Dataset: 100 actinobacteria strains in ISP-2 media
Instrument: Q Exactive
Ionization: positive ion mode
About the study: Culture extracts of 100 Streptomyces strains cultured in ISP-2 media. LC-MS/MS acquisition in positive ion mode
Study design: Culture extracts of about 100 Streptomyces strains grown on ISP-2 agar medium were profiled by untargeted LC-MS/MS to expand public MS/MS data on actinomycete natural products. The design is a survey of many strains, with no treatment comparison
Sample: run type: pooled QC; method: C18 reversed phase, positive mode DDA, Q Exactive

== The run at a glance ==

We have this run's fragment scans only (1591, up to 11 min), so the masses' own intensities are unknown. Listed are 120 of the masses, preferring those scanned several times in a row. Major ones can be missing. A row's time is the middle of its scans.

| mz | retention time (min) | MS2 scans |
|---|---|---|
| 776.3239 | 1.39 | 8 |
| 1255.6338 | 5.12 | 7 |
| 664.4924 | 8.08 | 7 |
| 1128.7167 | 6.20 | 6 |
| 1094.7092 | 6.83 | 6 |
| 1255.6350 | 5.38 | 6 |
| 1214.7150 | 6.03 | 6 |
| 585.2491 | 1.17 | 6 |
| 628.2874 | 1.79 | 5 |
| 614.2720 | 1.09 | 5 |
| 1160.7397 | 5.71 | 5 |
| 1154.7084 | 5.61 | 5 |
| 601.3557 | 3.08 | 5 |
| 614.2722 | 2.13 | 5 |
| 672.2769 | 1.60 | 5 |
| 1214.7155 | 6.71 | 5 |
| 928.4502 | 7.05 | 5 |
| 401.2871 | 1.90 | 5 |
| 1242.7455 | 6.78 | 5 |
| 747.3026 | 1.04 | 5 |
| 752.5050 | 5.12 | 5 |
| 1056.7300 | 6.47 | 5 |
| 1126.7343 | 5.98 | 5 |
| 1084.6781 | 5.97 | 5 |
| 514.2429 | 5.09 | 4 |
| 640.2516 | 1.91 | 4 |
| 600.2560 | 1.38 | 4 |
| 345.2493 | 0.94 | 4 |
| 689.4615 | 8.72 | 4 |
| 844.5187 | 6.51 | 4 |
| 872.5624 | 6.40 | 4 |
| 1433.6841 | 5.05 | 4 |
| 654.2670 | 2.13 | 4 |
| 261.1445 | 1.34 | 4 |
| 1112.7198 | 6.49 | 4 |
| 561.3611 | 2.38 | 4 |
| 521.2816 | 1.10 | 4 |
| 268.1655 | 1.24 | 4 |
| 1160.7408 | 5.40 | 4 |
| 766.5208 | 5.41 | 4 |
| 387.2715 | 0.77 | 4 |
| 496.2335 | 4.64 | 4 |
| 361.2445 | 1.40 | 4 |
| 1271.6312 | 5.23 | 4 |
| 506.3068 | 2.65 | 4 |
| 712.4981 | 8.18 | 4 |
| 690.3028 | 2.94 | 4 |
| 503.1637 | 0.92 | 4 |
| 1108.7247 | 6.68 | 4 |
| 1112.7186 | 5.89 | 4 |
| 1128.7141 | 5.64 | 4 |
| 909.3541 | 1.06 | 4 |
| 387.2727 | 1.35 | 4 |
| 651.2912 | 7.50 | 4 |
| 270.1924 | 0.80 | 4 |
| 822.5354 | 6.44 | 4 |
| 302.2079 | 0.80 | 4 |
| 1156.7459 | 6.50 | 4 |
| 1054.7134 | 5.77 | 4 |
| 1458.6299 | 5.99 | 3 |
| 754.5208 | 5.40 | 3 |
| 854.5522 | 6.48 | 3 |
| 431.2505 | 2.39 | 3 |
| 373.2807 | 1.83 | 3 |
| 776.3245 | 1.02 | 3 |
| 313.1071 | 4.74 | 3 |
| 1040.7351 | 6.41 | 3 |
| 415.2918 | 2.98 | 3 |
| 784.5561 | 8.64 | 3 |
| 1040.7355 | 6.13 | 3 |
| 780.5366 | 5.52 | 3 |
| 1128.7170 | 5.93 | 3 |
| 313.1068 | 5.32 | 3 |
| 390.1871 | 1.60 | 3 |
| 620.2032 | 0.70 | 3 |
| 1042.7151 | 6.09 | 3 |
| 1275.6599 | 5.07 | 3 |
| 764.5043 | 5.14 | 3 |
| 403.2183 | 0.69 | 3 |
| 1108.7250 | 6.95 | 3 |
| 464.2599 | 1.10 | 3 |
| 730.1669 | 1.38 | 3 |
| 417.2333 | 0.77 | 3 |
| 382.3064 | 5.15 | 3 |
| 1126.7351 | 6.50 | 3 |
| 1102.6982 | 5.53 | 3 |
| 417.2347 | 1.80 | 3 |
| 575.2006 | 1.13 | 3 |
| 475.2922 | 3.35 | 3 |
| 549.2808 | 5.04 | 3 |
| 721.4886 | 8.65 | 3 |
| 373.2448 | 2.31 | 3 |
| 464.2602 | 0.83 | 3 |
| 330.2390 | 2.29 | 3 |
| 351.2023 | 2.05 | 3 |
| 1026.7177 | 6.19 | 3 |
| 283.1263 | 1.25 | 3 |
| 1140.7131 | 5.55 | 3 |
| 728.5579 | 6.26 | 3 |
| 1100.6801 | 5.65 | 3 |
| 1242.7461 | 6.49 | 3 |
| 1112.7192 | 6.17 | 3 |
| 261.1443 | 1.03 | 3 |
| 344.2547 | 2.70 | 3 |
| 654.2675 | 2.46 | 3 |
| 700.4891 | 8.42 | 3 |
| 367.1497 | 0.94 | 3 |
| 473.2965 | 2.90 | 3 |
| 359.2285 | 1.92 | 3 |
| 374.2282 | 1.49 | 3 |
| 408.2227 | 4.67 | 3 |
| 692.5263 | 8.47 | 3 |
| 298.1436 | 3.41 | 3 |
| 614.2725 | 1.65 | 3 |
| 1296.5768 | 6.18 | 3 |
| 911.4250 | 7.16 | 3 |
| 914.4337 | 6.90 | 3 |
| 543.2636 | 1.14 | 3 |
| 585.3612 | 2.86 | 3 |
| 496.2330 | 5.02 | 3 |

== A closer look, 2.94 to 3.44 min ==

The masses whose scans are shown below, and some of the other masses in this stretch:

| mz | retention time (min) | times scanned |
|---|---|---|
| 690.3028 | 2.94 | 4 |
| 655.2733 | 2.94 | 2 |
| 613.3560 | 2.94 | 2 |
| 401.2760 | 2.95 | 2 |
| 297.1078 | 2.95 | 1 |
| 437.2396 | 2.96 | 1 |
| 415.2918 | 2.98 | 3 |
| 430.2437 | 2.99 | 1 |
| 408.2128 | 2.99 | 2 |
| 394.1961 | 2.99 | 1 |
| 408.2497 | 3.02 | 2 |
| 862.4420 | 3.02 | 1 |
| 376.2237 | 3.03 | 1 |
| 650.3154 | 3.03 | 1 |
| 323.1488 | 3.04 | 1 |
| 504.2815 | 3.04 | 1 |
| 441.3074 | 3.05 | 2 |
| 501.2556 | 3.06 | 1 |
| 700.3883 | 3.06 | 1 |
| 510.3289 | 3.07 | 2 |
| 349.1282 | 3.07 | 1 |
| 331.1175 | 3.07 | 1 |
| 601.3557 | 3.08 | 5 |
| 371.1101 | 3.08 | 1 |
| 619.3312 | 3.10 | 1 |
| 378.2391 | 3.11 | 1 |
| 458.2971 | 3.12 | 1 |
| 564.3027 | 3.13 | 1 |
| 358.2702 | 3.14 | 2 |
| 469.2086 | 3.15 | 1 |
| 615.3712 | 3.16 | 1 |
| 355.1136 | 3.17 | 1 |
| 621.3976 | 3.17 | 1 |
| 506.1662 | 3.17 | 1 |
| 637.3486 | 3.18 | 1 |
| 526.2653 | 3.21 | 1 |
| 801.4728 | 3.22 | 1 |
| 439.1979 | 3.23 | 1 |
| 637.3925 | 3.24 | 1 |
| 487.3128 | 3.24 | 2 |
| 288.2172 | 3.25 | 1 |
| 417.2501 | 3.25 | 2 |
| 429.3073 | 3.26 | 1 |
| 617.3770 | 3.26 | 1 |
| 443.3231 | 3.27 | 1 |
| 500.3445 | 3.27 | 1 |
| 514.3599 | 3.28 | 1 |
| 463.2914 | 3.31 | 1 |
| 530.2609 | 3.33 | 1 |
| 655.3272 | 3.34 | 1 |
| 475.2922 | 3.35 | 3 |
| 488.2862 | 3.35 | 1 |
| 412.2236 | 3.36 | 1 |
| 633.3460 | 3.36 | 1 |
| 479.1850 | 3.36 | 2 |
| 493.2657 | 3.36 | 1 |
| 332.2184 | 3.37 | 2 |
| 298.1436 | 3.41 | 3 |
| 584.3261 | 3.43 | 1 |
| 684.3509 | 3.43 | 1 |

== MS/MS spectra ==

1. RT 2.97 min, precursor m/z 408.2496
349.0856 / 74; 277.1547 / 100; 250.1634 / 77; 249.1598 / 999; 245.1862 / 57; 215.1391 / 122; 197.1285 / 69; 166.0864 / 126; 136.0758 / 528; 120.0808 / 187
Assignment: Assigned product ions: 277.1547 C15H21N2O3+, 249.1598 C14H21N2O2+, 215.1391 C10H19N2O3+, 166.0864 C9H12NO2+, 136.0758 C8H10NO+, 120.0808 C8H10N+. C21H34N3O5+; most likely C21H33N3O5 as [M+H]+. No structure assigned. Confidence 0.98.
Chance of each structure for C21H33N3O5 [M+H]+:
- Tyr-Leu-Leu, CC(C)CC(NC(=O)C(CC(C)C)NC(=O)C(N)Cc1ccc(O)cc1)C(=O)O (7%)
- Neurotensin 11-13, CCC(C)C(NC(=O)C(N)Cc1ccc(O)cc1)C(=O)NC(CC(C)C)C(=O)O (4%)
- something else (89%)

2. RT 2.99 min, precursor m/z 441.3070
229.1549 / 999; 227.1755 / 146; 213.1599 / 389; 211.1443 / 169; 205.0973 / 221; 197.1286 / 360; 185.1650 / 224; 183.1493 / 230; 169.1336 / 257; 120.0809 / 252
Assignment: C22H41N4O5+; most likely C22H40N4O5 as [M+H]+. No structure assigned. Confidence 0.98.

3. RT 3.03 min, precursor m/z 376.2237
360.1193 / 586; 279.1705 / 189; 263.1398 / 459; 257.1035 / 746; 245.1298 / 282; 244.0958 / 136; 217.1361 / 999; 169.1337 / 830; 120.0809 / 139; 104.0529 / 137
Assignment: Fragments with one fitting formula: 169.1337 C9H17N2O+, 120.0809 C8H10N+. No confident formula. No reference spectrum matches.

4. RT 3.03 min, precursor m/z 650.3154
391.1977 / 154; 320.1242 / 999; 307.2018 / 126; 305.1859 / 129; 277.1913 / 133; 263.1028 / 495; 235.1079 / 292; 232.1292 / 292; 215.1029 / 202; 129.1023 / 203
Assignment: Fragments with one fitting formula: 129.1023 C6H13N2O+. No confident formula. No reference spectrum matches.

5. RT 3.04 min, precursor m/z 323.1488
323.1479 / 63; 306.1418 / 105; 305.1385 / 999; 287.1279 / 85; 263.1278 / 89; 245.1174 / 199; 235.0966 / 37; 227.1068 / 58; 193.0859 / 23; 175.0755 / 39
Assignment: Peaks explained: 305.1385 C17H21O5+, 287.1279 C17H19O4+, 263.1278 C15H19O4+, 245.1174 C15H17O3+, 227.1068 C15H15O2+. C17H23O6+; most likely C17H22O6 as [M+H]+. No structure assigned. Confidence 0.97.
Chance of each structure for C17H22O6 [M+H]+:
- CC(=O)OCCc1c(C)c(O)c2c(c1CO)C(=O)C(C)(C)C2O (in silico) (8%)
- CC(=O)OCC1(C)C=C2C(=O)C(C)(O)C3(CC3)C3(C)OC23C1O (4%)
- something else (88%)

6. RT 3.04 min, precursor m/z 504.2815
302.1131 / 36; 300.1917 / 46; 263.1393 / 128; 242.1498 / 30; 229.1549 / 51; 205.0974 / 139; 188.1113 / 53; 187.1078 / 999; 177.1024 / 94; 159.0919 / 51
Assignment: Ion formula probably C25H38N5O6+. This ion alone may not settle the call. Confidence 0.62.

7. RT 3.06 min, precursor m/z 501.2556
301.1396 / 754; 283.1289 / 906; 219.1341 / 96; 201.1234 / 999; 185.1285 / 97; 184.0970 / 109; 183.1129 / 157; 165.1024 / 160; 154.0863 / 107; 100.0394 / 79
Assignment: C22H37N4O9+; most likely C22H36N4O9 as [M+H]+. No structure assigned. Confidence 0.84.
Chance of each structure for C22H36N4O9 [M+H]+:
- O=C1CCC(=O)OC(=O)CCC(=O)N(O)CCCCCNC(=O)CCC(=O)N(O)CCCCCN1 (in silico) (17%)
- something else (83%)

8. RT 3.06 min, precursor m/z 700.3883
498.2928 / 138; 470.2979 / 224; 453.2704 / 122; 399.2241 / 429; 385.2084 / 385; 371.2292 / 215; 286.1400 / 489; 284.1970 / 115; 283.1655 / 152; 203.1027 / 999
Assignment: Peaks explained: 286.1400 C12H20N3O5+, 203.1027 C8H15N2O4+. C31H54N7O11+; most likely C31H53N7O11 as [M+H]+. No structure assigned. Confidence 0.74.

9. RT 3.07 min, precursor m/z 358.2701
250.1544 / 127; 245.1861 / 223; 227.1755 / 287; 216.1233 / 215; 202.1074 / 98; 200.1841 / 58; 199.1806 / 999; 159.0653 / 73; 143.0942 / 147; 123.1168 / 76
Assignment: C18H36N3O4+; most likely C18H35N3O4 as [M+H]+. No structure assigned. Confidence 0.94.
Chance of each structure for C18H35N3O4 [M+H]+:
- Leu-leu-leu, CC(C)CC(N)C(=O)NC(CC(C)C)C(=O)NC(CC(C)C)C(=O)O (17%)
- Ile-Ile-Ile, CCC(C)C(N)C(=O)NC(C(=O)NC(C(=O)O)C(C)CC)C(C)CC (3%)
- something else (80%)

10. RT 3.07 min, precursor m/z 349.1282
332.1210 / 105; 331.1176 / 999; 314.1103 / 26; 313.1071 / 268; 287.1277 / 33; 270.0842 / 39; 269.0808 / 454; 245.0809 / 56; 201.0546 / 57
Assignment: C18H21O7+; most likely C18H20O7 as [M+H]+. No structure assigned. Confidence 0.96.
Chance of each structure for C18H20O7 [M+H]+:
- 15-O-desmethyl-(5Z)-7-oxozeaenol, CC1CC=CC(=O)C(O)C(O)CC=Cc2cc(O)cc(O)c2C(=O)O1 (14%)
- something else (86%)

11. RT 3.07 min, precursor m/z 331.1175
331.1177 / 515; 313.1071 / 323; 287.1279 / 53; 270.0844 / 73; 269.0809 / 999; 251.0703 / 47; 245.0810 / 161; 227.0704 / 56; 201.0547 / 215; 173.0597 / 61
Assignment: Comes out with scan 10, and together they fit one molecule, C18H20O7, as [M+H]+ there and [M+H-H2O]+ here. The ion is then C18H19O6+.

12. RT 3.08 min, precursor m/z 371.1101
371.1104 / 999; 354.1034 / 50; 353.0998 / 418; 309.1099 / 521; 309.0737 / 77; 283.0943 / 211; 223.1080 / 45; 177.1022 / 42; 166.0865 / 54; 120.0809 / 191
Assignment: Appears at about the same time as scan 10, and the two masses fit one molecule, C18H20O7, as [M+H]+ there and [M+Na]+ here. From this scan alone: Precursor loses H2O to 353.0998. Fragments with one fitting formula: 166.0865 C9H12NO2+, 120.0809 C8H10N+. Possible markers: 120.0809 (phenylalanine immonium). No confident formula. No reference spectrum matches.

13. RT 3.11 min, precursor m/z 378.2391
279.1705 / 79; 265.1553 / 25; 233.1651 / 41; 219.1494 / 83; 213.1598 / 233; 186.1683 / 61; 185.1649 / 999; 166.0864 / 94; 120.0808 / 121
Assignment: [M+H]+ of C20H31N3O4; a weak lead is Val-Leu-Phe, CC(C)CC(NC(=O)C(N)C(C)C)C(=O)NC(Cc1ccccc1)C(=O)O or something close to it. Confidence 0.53.
Chance of each structure for C20H31N3O4 [M+H]+:
- Val-Leu-Phe, CC(C)CC(NC(=O)C(N)C(C)C)C(=O)NC(Cc1ccccc1)C(=O)O (4%)
- Val-Ile-Phe, CCC(C)C(NC(=O)C(N)C(C)C)C(=O)NC(Cc1ccccc1)C(=O)O (4%)
- Ile-Val-Phe, CCC(C)C(N)C(=O)NC(C(=O)NC(Cc1ccccc1)C(=O)O)C(C)C (4%)
- Leu-Val-Phe, CC(C)CC(N)C(=O)NC(C(=O)NC(Cc1ccccc1)C(=O)O)C(C)C (3%)
- something else (85%)

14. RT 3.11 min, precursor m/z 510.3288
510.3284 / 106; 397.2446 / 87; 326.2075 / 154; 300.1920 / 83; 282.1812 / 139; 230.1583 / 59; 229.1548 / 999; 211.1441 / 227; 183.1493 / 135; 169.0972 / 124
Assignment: C25H44N5O6+; most likely C25H43N5O6 as [M+H]+. No structure assigned. Confidence 0.99.

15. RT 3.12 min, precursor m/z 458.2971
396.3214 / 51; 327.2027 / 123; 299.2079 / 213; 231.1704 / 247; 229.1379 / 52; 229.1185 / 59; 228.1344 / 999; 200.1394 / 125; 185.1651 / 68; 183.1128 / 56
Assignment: Assigned ions: 299.2079 C14H27N4O3+, 231.1704 C11H23N2O3+, 228.1344 C10H18N3O3+, 200.1394 C9H18N3O2+. C21H40N5O6+; most likely C21H39N5O6 as [M+H]+. No structure assigned. Confidence 0.98.

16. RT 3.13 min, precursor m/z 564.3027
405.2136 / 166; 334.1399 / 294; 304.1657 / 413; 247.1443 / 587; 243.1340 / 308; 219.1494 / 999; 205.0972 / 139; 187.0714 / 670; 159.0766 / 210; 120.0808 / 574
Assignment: Assigned product ions: 247.1443 C14H19N2O2+, 219.1494 C13H19N2O+, 187.0714 C7H11N2O4+, 120.0808 C8H10N+. C27H42N5O8+; most likely C27H41N5O8 as [M+H]+. No structure assigned. Confidence 1.00.

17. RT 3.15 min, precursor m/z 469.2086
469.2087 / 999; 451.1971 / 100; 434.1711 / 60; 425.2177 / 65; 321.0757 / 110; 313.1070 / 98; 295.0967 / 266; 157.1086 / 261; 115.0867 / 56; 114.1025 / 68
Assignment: Precursor loses H2O to 451.1971, H2O + NH3 to 434.1711, CO2 to 425.2177. C24H29N4O6+; most likely C24H28N4O6 as [M+H]+. No structure assigned. Confidence 0.85.

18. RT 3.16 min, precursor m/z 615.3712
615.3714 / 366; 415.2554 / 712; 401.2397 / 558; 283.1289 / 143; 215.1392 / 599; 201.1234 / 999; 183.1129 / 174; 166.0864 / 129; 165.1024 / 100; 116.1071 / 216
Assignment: Assigned ions: 415.2554 C19H35N4O6+, 401.2397 C18H33N4O6+, 215.1392 C10H19N2O3+, 201.1234 C9H17N2O3+. [M+H]+ of C28H50N6O9; probably Desferrioxamine X3, O=C1CCC(=O)N(O)CCCCCCNC(=O)CCC(=O)N(O)CCCCCNC(=O)CCC(=O)N(O)CCCCCN1 or a near isomer. Confidence 0.87.
Chance of each structure for C28H50N6O9 [M+H]+:
- Desferrioxamine X3, O=C1CCC(=O)N(O)CCCCCCNC(=O)CCC(=O)N(O)CCCCCNC(=O)CCC(=O)N(O)CCCCCN1 (33%)
- something else (67%)

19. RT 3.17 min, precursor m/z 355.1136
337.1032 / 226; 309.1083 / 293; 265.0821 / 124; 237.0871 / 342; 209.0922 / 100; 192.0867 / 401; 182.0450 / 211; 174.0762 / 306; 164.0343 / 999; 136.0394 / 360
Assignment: C15H19N2O8+; most likely C15H18N2O8 as [M+H]+. No structure assigned. Confidence 0.99.

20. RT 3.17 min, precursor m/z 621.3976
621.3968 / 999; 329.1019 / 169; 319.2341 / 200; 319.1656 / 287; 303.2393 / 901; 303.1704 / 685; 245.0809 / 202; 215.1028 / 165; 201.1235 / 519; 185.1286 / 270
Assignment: C31H53N6O7+; most likely C31H52N6O7 as [M+H]+. No structure assigned. Confidence 0.83.

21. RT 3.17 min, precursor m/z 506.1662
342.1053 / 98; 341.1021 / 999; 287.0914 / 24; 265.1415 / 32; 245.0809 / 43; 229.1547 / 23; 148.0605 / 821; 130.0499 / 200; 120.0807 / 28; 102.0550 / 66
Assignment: Fragments with one fitting formula: 148.0605 C5H10NO4+, 130.0499 C5H8NO3+, 102.0550 C4H8NO2+. No confident formula. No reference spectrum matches.

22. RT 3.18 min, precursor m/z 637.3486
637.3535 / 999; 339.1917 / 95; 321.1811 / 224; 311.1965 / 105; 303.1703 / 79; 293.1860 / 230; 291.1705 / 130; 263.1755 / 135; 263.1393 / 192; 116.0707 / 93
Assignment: Fragments with one fitting formula: 116.0707 C5H10NO2+. No confident formula. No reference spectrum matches.

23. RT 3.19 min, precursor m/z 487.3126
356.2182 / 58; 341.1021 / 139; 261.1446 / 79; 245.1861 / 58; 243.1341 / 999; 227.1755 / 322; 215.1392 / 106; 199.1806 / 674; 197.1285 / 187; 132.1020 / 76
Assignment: Peaks explained: 243.1341 C11H19N2O4+, 227.1755 C12H23N2O2+, 199.1806 C11H23N2O+, 197.1285 C10H17N2O2+. C23H43N4O7+; most likely C23H42N4O7 as [M+H]+. No structure assigned. Confidence 0.94.

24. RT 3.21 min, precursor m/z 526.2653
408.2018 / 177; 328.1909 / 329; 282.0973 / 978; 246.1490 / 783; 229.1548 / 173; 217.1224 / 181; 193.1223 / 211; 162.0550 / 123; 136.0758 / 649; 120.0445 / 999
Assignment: Fragment formulas: 282.0973 C13H16NO6+, 120.0445 C7H6NO+. C26H40NO10+; most likely C26H39NO10 as [M+H]+. No structure assigned. Confidence 0.97. Likely class: Fatty Acyls.

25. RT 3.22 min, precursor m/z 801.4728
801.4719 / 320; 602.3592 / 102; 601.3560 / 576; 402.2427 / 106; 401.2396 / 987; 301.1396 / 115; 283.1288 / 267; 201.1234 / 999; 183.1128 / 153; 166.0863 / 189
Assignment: Ion formula probably C36H65N8O12+. Confidence 0.75.

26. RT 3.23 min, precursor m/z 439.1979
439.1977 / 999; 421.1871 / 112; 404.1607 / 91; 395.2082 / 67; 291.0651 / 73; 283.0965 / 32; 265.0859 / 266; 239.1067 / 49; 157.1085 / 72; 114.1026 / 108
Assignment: C23H27N4O5+; most likely C23H26N4O5 as [M+H]+. No structure assigned. Confidence 0.82.
Chance of each structure for C23H26N4O5 [M+H]+:
- NC(N)=NCCCCNC(=O)C=Cc1ccc2c(c1)C(C(=O)O)C(c1ccc(O)cc1)O2 (9%)
- NC(N)=NCCCCNC(=O)C1c2cc(C=CC(=O)O)ccc2OC1c1ccc(O)cc1 (9%)
- N=C(N)NCCCCNC(=O)C1C(=Cc2ccc(O)cc2)C(=O)OC1c1ccc(O)cc1 (in silico) (3%)
- something else (79%)

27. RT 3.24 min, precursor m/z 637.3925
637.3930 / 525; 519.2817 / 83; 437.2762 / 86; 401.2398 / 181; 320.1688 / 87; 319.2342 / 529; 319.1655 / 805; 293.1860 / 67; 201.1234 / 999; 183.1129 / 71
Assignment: [M+H]+ of C31H52N6O8; best candidate, uncertain: legonoxamine A, NCCCCCN(O)C(=O)CCC(=O)NCCCCCN(O)C(=O)CCC(=O)NCCCCCN(O)C(=O)Cc1ccccc1. Confidence 0.56.
Chance of each structure for C31H52N6O8 [M+H]+:
- legonoxamine A, NCCCCCN(O)C(=O)CCC(=O)NCCCCCN(O)C(=O)CCC(=O)NCCCCCN(O)C(=O)Cc1ccccc1 (56%)
- something else (44%)

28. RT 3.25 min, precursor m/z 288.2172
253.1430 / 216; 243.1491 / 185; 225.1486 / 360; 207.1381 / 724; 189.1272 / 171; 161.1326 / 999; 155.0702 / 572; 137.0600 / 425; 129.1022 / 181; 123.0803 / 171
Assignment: Ion formula probably C15H30NO4+. Confidence 0.83.

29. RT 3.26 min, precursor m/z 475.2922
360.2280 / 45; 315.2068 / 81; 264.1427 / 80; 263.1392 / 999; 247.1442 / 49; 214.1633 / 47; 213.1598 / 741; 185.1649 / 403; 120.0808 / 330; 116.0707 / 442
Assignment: C25H39N4O5+; most likely C25H38N4O5 as [M+H]+. No structure assigned. Confidence 0.98.
Chance of each structure for C25H38N4O5 [M+H]+:
- CC(C)CC(N)C(=O)NC(C(=O)NC(Cc1ccccc1)C(=O)N1CCCC1C(=O)O)C(C)C (in silico) (6%)
- CCC(C)C(N)C(=O)NC(C(=O)NC(Cc1ccccc1)C(=O)N1CCCC1C(=O)O)C(C)C (in silico) (4%)
- something else (90%)

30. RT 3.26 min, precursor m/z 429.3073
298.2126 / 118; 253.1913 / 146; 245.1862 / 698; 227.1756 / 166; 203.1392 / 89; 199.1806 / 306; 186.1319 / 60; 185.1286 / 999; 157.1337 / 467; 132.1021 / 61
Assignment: C21H41N4O5+; most likely C21H40N4O5 as [M+H]+. No structure assigned. Confidence 0.98.

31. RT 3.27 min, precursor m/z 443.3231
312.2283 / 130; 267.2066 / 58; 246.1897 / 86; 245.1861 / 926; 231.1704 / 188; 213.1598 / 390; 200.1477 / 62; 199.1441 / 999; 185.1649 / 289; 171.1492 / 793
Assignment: C22H43N4O5+; most likely C22H42N4O5 as [M+H]+. No structure assigned. Confidence 0.99.

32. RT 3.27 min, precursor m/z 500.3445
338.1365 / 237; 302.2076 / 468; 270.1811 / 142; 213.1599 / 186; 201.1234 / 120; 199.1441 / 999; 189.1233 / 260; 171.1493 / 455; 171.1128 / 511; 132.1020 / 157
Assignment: C24H46N5O6+; most likely C24H45N5O6 as [M+H]+. No structure assigned. Confidence 0.98.

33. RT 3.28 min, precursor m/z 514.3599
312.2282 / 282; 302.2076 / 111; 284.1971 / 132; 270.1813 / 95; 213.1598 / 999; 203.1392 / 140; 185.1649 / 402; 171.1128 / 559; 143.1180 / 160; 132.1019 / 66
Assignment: C25H48N5O6+; most likely C25H47N5O6 as [M+H]+. No structure assigned. Confidence 1.00.

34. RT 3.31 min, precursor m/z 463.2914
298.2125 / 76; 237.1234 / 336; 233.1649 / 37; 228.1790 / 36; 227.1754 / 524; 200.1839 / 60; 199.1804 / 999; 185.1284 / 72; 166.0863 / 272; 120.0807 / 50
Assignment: C24H39N4O5+; most likely C24H38N4O5 as [M+H]+. No structure assigned. Confidence 1.00.
Chance of each structure for C24H38N4O5 [M+H]+:
- CC(C)CC(N)C(=O)NC(CC(C)C)C(=O)NC(C)C(=O)NC(Cc1ccccc1)C(=O)O (10%)
- something else (90%)

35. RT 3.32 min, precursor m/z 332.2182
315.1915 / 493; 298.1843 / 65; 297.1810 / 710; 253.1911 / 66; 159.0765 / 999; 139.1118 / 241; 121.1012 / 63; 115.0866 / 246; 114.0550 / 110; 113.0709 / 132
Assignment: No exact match. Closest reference: 3-hydroxydecenoyl citrulline, CCCCCCCC(O)CC(=O)NC(CCCNC(N)=O)C(=O)O ([M+H]+ 346.2336), shifted by -14.0157 (-CH2). That gives C15H29N3O5 ([M+H]+). Suggests one CH2 fewer (demethylated form or lower homolog). The link is tentative.

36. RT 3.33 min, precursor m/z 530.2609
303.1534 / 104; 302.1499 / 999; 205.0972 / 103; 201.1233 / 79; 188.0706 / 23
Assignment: Assigned product ions: 302.1499 C16H20N3O3+, 205.0972 C11H13N2O2+, 201.1233 C9H17N2O3+. C26H36N5O7+; most likely C26H35N5O7 as [M+H]+. No structure assigned. Confidence 1.00.
Chance of each structure for C26H35N5O7 [M+H]+:
- CCC(C)C(NC(=O)C(N)CC(=O)O)C(=O)N1CCCC1C(=O)NC(Cc1c[nH]c2ccccc12)C(=O)O (in silico) (6%)
- CC(C)CC(NC(=O)C(N)CC(=O)O)C(=O)N1CCCC1C(=O)NC(Cc1c[nH]c2ccccc12)C(=O)O (in silico) (5%)
- something else (89%)

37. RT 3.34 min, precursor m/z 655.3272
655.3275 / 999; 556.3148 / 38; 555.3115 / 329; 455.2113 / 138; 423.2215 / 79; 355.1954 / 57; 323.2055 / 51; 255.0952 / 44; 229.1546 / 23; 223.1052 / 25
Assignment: Fragment formulas: 555.3115 C23H44N6NaO8+, 255.0952 C9H16N2NaO5+. C27H48N6NaO11+; most likely C27H48N6O11 as [M+Na]+. No structure assigned. Confidence 0.99.

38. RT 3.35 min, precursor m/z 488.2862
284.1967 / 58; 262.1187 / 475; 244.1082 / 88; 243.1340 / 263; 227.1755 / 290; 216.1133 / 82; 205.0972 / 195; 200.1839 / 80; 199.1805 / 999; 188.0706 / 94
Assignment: Fragment formulas: 262.1187 C13H16N3O3+, 243.1340 C11H19N2O4+, 227.1755 C12H23N2O2+, 205.0972 C11H13N2O2+, 199.1805 C11H23N2O+, 188.0706 C11H10NO2+. C25H38N5O5+; most likely C25H37N5O5 as [M+H]+. No structure assigned. Confidence 1.00.

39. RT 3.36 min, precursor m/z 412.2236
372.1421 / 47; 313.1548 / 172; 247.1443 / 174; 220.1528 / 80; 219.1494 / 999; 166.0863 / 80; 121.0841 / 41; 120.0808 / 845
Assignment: Fragments: 247.1443 C14H19N2O2+, 219.1494 C13H19N2O+, 120.0808 C8H10N+. C23H30N3O4+; most likely C23H29N3O4 as [M+H]+. No structure assigned. Confidence 0.99.
Chance of each structure for C23H29N3O4 [M+H]+:
- Val-Phe-Phe, CC(C)C(N)C(=O)NC(Cc1ccccc1)C(=O)NC(Cc1ccccc1)C(=O)O (22%)
- Phe-Val-Phe, CC(C)C(NC(=O)C(N)Cc1ccccc1)C(=O)NC(Cc1ccccc1)C(=O)O (7%)
- something else (71%)

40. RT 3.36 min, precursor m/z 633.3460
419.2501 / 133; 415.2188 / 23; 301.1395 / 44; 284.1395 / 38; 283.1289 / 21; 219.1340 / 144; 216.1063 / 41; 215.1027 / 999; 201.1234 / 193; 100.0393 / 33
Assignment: Elutes with scan 37, and together they fit one molecule, C27H48N6O11, as [M+Na]+ there and [M+H]+ here. The ion is then C27H49N6O11+.
Chance of each structure for C27H48N6O11 [M+H]+:
- O=C(O)CCC(=O)NCCCCCN(O)C(=O)CCC(=O)NCCCCCN(O)C(=O)CCC(=O)NCCCCC[N+](=O)[O-] (in silico) (14%)
- CC(=O)N(O)CCCNC(=O)CCC(=O)N(O)CCCCCNC(=O)CCC(=O)N(O)CCCCCNC(=O)CCC(=O)O (in silico) (3%)
- something else (83%)

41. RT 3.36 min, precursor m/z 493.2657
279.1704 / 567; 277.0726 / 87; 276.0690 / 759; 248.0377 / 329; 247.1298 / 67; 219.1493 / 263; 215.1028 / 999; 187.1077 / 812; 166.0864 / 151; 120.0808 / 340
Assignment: C24H37N4O7+; most likely C24H36N4O7 as [M+H]+. No structure assigned. This scan alone may not settle the call. Confidence 0.75.

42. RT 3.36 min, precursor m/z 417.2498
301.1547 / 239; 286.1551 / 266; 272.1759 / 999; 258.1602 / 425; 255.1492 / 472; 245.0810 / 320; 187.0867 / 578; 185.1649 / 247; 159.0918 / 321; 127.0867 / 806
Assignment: Peaks explained: 272.1759 C16H22N3O+, 255.1492 C16H19N2O+, 187.0867 C11H11N2O+, 127.0867 C6H11N2O+. [M+H]+ of C22H32N4O4; a weak lead is CC(C)CC(NC(=O)C(N)C(C)C)C(=O)NC(Cc1c[nH]c2ccccc12)C(=O)O or something close to it. Confidence 0.52.

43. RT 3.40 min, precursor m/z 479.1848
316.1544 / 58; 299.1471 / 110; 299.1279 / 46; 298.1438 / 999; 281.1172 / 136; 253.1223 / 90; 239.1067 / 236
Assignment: Candidate ion formulas, none certain: C23H31N2O7S+ 0.70. Under C23H31N2O7S+: assigned product ions: 316.1544 C18H22NO4+, 298.1438 C18H20NO3+. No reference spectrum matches.

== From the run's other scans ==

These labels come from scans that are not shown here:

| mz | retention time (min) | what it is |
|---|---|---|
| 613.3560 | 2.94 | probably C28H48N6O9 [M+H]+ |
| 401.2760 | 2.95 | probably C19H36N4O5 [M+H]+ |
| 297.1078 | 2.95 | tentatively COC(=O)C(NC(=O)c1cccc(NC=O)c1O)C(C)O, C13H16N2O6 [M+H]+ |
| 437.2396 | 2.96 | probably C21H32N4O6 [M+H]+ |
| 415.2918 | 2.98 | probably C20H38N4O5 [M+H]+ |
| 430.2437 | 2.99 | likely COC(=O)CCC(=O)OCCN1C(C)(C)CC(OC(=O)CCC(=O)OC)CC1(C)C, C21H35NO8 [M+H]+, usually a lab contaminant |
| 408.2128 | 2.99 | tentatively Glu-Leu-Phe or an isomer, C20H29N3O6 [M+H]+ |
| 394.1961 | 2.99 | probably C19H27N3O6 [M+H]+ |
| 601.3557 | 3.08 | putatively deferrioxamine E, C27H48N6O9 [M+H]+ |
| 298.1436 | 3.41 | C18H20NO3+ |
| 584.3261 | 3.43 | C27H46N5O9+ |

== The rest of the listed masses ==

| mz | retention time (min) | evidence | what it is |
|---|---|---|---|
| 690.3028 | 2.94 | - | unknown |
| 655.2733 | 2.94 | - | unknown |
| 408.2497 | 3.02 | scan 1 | probably C21H33N3O5 [M+H]+ |
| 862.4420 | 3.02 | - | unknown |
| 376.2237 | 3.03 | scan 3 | unknown |
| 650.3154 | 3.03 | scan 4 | unknown |
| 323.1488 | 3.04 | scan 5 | probably C17H22O6 [M+H]+ |
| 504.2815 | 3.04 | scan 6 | tentatively C25H38N5O6+ |
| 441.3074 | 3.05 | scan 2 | probably C22H40N4O5 [M+H]+ |
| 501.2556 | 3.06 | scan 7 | probably C22H36N4O9 [M+H]+ |
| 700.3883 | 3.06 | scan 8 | probably C31H53N7O11 [M+H]+ |
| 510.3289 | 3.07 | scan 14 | probably C25H43N5O6 [M+H]+ |
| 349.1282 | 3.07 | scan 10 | probably C18H20O7 [M+H]+ |
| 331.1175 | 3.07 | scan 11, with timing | probably [M+H-H2O]+ of the molecule that gives 349.1282 (C18H20O7) |
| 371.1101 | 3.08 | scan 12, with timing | probably [M+Na]+ of the molecule that gives 349.1282 (C18H20O7) |
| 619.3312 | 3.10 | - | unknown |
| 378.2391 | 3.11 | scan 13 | tentatively Val-Leu-Phe or an isomer, C20H31N3O4 [M+H]+ |
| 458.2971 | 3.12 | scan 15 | probably C21H39N5O6 [M+H]+ |
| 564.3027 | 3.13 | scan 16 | probably C27H41N5O8 [M+H]+ |
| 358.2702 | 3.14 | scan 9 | probably C18H35N3O4 [M+H]+ |
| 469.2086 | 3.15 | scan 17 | probably C24H28N4O6 [M+H]+ |
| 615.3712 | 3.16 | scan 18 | likely Desferrioxamine X3 or an isomer, C28H50N6O9 [M+H]+ |
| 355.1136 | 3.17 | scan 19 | probably C15H18N2O8 [M+H]+ |
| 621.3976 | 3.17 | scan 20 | probably C31H52N6O7 [M+H]+ |
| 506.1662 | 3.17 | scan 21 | unknown |
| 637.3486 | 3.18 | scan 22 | unknown |
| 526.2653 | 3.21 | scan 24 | probably C26H39NO10 [M+H]+ |
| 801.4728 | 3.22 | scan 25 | tentatively C36H65N8O12+ |
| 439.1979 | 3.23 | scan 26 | probably C23H26N4O5 [M+H]+ |
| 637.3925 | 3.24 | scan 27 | tentatively legonoxamine A, C31H52N6O8 [M+H]+ |
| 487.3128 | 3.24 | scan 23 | probably C23H42N4O7 [M+H]+ |
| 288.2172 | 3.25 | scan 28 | tentatively C15H30NO4+ |
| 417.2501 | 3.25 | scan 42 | tentatively CC(C)CC(NC(=O)C(N)C(C)C)C(=O)NC(Cc1c[nH]c2ccccc12)C(=O)O or an isomer, C22H32N4O4 [M+H]+ |
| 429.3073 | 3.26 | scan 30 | probably C21H40N4O5 [M+H]+ |
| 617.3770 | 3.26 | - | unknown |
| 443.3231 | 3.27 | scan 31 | probably C22H42N4O5 [M+H]+ |
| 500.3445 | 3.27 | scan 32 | probably C24H45N5O6 [M+H]+ |
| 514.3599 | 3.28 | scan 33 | probably C25H47N5O6 [M+H]+ |
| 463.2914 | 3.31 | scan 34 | probably C24H38N4O5 [M+H]+ |
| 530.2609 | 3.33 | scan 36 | probably C26H35N5O7 [M+H]+ |
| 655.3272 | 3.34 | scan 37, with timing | probably [M+Na]+ of the molecule that gives 633.3460 (C27H48N6O11) |
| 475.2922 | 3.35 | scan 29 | probably C25H38N4O5 [M+H]+ |
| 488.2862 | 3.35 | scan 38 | probably C25H37N5O5 [M+H]+ |
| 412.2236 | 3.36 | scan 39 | probably C23H29N3O4 [M+H]+ |
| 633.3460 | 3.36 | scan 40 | probably C27H48N6O11 [M+H]+ |
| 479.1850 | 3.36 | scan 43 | unknown |
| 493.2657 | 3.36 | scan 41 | probably C24H36N4O7 [M+H]+ |
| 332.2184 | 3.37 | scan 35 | probably C15H29N3O5 [M+H]+ |
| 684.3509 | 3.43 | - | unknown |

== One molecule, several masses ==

- At 3.07 min, 3 masses probably come from one molecule, C18H20O7: 349.1282 [M+H]+, 371.1101 [M+Na]+ and 331.1175 [M+H-H2O]+.
- At 3.36 min, 2 masses probably come from one molecule, C27H48N6O11: 633.3460 [M+H]+ and 655.3272 [M+Na]+.